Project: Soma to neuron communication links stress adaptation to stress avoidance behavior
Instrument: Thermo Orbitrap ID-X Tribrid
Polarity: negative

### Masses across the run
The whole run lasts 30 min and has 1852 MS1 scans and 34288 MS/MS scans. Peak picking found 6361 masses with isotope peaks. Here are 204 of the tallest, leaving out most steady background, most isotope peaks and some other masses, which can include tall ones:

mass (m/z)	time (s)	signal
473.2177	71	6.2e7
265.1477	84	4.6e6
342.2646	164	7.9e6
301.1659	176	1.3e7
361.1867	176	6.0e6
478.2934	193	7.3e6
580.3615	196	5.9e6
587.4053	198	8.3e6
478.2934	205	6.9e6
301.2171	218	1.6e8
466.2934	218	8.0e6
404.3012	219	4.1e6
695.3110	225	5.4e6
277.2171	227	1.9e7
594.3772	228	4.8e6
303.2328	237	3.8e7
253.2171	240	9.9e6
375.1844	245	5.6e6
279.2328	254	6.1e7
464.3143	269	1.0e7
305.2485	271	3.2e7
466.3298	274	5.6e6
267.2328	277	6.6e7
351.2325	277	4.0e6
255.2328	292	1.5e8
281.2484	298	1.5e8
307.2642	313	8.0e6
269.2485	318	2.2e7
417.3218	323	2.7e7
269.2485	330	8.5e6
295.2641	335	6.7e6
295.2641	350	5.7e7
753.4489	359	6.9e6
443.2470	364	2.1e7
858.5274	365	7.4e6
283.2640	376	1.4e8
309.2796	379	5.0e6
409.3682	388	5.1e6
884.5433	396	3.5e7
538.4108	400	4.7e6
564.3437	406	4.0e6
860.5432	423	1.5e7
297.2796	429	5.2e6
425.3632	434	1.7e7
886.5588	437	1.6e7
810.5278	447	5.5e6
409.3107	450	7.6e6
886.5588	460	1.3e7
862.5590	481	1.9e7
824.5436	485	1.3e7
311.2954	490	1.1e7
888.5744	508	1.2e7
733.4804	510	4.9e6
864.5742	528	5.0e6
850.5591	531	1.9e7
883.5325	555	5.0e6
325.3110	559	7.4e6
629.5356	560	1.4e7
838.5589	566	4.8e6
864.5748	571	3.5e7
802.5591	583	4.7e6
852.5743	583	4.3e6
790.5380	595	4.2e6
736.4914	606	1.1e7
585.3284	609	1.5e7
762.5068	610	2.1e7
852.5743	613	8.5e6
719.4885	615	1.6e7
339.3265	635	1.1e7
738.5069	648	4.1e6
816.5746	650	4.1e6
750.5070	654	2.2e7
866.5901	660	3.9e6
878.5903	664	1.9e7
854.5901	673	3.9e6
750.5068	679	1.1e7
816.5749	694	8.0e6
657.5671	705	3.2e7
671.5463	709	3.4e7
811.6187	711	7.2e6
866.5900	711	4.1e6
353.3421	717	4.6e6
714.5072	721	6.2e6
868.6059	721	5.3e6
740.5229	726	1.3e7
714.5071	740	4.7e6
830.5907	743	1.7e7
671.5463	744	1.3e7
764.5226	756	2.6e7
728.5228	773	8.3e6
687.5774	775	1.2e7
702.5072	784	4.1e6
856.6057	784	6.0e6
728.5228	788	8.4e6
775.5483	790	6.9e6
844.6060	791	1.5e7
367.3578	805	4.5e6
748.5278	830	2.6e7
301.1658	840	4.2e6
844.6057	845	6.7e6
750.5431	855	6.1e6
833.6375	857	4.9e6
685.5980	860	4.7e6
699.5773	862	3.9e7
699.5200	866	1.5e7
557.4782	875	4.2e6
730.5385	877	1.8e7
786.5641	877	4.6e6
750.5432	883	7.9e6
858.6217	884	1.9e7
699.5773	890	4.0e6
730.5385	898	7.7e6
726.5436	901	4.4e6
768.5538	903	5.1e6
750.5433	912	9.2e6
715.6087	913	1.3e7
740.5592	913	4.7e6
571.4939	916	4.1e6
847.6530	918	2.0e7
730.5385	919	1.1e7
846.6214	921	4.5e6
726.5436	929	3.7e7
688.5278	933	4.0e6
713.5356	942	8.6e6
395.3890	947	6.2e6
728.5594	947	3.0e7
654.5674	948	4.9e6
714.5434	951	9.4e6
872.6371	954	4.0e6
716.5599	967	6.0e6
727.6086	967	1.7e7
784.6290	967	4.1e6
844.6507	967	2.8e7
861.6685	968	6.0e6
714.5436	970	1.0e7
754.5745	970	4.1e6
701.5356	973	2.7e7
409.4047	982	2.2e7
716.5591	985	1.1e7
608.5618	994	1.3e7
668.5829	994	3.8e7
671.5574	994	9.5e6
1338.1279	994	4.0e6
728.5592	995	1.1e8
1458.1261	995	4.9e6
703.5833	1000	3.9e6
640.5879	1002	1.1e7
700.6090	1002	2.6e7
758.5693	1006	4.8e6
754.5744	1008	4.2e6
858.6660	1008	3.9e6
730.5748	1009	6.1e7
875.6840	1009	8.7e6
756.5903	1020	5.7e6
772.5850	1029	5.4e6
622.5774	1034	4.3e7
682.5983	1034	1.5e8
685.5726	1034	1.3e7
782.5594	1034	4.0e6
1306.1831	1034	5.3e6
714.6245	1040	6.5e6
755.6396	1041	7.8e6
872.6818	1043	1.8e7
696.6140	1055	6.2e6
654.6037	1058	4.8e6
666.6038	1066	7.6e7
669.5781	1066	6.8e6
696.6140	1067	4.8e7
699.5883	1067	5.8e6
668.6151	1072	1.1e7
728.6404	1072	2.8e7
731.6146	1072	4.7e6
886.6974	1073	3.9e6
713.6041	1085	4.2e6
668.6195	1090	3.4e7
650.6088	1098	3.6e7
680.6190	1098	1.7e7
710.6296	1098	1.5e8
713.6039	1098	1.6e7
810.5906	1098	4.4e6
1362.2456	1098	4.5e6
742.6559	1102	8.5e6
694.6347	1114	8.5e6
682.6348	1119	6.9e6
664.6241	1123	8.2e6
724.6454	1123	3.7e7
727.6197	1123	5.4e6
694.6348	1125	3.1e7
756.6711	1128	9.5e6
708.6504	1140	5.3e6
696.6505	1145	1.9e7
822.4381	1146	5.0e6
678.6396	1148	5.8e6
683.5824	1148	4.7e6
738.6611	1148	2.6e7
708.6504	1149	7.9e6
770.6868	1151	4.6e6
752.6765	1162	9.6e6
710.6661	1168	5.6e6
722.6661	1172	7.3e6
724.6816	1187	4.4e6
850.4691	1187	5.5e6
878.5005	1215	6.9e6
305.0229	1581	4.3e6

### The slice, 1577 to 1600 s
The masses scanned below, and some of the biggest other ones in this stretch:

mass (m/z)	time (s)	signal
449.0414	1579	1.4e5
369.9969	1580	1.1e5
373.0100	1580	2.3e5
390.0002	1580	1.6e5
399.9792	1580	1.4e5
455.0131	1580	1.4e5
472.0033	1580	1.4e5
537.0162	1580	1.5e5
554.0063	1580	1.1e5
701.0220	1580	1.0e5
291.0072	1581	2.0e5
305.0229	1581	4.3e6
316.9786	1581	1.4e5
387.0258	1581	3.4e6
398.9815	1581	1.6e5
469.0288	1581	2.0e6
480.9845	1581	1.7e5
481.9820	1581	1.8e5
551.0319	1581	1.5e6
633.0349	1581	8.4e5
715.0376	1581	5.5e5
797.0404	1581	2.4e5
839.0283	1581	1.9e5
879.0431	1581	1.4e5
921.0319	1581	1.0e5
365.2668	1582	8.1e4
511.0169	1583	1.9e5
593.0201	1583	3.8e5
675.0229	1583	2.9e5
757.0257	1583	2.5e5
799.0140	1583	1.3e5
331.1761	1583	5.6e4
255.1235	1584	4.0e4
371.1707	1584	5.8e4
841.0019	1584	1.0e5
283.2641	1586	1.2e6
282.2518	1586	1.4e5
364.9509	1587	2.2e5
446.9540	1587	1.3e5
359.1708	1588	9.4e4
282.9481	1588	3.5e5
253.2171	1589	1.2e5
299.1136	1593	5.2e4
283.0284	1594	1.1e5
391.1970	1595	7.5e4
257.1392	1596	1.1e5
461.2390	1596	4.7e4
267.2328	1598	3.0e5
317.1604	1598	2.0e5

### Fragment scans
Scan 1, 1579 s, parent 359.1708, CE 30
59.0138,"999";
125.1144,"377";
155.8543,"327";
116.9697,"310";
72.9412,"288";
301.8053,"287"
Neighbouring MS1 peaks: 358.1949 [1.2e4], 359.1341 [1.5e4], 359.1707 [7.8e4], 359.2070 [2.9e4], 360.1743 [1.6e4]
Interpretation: Tentative composition C17H27O8-. A better scan would help confirm this. Much of the strong signal is not assigned to this ion.

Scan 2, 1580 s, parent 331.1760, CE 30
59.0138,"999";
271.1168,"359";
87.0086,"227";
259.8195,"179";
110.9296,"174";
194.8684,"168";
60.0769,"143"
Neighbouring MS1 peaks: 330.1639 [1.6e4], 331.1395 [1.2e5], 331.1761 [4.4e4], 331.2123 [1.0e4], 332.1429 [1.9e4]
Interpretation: Tentative composition C16H27O7-. A better scan would help confirm this. The spectrum may be mixed.
Annotated peaks: 59.0138 C2H3O2-; 87.0086 C3H3O3-

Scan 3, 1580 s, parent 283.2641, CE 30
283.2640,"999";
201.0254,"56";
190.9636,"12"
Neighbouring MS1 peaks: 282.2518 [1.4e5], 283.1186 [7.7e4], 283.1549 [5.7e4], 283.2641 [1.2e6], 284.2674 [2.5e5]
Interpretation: Tentative composition C18H35O2-. A better scan would help confirm this.

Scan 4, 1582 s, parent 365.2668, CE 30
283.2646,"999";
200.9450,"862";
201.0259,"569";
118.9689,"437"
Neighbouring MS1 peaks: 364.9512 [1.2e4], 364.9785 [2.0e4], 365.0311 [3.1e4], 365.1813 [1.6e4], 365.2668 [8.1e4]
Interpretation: Tentative composition C20H38NaO4-. Another ion of the same compound would help confirm this. Much of the strong signal is not assigned to this ion. The spectrum may be mixed.

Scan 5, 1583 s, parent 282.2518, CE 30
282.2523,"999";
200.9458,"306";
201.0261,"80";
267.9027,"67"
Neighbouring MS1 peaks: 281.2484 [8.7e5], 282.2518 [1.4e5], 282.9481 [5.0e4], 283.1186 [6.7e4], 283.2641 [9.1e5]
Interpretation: Tentative composition C18H33O2-. What was isolated is the M+1 isotope of that ion.

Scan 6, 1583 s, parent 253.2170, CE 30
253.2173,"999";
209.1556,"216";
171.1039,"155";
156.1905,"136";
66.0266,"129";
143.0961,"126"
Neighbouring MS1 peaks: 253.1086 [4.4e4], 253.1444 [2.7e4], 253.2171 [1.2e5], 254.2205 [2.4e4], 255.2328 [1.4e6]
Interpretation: Ion C16H29O2-, likely [M-H]- of C16H30O2; structure open.

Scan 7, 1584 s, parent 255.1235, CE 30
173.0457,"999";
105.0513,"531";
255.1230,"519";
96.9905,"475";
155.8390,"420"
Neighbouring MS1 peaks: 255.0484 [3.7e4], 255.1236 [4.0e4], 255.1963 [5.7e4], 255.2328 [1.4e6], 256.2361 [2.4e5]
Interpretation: Tentative composition C13H19O5-. A better scan would help confirm this. The spectrum may be mixed.

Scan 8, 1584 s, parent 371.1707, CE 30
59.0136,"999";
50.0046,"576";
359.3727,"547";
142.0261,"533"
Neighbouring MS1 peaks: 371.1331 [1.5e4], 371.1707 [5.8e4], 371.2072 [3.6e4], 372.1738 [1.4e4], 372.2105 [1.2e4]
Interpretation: The ion is C18H27O8-. A better scan would help confirm this. The spectrum may be mixed.

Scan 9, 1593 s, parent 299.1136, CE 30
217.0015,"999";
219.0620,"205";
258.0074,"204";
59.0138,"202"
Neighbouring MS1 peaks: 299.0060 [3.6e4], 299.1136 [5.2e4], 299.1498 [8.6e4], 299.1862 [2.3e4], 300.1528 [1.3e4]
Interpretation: Tentative composition C14H19O7-. Another ion of the same compound would help confirm this. Much of the strong signal is not assigned to this ion. The spectrum may be mixed.

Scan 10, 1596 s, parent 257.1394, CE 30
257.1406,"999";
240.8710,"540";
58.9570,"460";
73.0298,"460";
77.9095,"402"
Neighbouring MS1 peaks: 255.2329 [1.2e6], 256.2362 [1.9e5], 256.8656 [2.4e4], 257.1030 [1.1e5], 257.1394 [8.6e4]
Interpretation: The ion is C13H21O5-. A better scan would help confirm this. The spectrum may be mixed.

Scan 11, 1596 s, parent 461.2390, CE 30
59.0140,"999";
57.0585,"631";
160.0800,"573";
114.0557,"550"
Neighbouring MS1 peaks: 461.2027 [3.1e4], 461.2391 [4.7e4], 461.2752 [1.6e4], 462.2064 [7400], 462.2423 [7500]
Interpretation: Tentative composition C22H37O10-. A better scan would help confirm this. Much of the strong signal is not assigned to this ion. The spectrum may be mixed.

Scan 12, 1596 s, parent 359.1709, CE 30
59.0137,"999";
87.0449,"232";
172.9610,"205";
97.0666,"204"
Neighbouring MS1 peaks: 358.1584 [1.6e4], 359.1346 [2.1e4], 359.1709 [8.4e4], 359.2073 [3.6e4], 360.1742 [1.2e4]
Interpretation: Tentative composition C17H27O8-. The spectrum may be mixed.
Annotated peaks: 59.0137 C2H3O2-; 87.0449 C4H7O2-; 97.0666 C6H9O-

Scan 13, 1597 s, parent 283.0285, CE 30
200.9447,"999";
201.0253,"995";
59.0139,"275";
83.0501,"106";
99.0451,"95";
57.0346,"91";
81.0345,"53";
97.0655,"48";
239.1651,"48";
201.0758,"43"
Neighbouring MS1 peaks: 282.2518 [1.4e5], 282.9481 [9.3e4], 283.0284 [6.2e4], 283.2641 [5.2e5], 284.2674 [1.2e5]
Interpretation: Not annotated. The spectrum may be mixed.

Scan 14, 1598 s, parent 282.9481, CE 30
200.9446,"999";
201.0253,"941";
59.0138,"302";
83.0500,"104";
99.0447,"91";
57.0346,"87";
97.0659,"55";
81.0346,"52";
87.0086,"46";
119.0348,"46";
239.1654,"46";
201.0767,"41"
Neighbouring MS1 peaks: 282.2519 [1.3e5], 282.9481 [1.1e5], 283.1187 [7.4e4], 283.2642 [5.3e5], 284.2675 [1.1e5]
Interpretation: Not annotated. The spectrum may be mixed.

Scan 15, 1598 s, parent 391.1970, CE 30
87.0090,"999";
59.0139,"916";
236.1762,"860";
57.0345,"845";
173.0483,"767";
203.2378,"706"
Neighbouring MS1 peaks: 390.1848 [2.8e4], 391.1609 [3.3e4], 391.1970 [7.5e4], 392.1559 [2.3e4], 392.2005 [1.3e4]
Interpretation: The ion is C18H31O9-. A better scan would help confirm this.
Annotated peaks: 57.0345 C3H5O-; 59.0139 C2H3O2-; 87.0090 C3H3O3-

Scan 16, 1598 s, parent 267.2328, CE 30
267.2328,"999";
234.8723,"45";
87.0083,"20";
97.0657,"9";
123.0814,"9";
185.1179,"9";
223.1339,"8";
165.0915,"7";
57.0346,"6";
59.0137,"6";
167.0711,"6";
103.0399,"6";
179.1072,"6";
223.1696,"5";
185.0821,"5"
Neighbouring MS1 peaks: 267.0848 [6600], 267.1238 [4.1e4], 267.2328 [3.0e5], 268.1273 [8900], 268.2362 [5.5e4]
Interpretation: The ion is C17H31O2-. A better scan would help confirm this.

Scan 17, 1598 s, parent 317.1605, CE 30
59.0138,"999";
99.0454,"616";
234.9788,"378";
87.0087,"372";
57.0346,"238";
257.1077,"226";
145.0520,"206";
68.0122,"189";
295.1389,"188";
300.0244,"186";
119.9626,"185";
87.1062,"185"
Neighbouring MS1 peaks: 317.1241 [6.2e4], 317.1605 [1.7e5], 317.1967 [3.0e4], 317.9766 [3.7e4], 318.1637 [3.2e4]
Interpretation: The ion is C15H25O7-. A better scan would help confirm this.
Annotated peaks: 57.0346 C3H5O-; 59.0138 C2H3O2-; 87.0087 C3H3O3-; 99.0454 C5H7O2-

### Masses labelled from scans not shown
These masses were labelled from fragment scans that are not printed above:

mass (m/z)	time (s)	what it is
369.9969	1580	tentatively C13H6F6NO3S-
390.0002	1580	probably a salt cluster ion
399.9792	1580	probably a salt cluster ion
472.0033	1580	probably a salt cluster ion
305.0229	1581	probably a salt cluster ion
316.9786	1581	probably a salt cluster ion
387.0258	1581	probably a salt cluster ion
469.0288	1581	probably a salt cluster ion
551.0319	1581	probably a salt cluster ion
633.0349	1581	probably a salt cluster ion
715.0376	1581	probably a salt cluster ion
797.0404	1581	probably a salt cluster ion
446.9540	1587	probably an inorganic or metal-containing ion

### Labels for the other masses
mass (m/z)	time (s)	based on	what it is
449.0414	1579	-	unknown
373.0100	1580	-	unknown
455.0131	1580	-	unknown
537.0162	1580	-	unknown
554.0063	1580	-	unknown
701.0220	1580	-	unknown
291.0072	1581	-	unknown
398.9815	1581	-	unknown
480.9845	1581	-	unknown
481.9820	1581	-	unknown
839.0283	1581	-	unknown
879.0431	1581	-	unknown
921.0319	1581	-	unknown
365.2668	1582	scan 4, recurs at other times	tentatively C20H38NaO4- (the spectrum may be mixed) (perhaps background, or a peak's tail)
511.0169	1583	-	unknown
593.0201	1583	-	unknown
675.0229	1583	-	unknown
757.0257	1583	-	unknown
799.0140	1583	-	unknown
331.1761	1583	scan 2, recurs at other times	tentatively C16H27O7- (the spectrum may be mixed) (perhaps background, or a peak's tail)
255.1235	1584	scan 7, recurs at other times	tentatively C13H19O5- (the spectrum may be mixed) (perhaps background, or a peak's tail)
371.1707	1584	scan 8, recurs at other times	probably C18H27O8- (the spectrum may be mixed) (perhaps background, or a peak's tail)
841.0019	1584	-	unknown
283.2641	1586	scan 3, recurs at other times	tentatively C18H35O2- (perhaps background, or a peak's tail)
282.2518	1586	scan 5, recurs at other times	perhaps an isotope peak of C18H33O2- (perhaps background, or a peak's tail)
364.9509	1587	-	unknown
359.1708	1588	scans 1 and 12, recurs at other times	tentatively C17H27O8- (the spectrum may be mixed) (perhaps background, or a peak's tail)
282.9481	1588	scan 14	unknown
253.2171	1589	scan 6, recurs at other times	probably C16H30O2 [M-H]- (perhaps background, or a peak's tail)
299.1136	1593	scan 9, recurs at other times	tentatively C14H19O7- (the spectrum may be mixed) (perhaps background, or a peak's tail)
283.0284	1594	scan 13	unknown
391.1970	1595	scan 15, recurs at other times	probably C18H31O9- (perhaps background, or a peak's tail)
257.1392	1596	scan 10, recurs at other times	probably C13H21O5- (the spectrum may be mixed) (perhaps background, or a peak's tail)
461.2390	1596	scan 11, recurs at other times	tentatively C22H37O10- (the spectrum may be mixed) (perhaps background, or a peak's tail)
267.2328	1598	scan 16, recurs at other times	probably C17H31O2- (perhaps background, or a peak's tail)
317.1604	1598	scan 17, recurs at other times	probably C15H25O7- (perhaps background, or a peak's tail)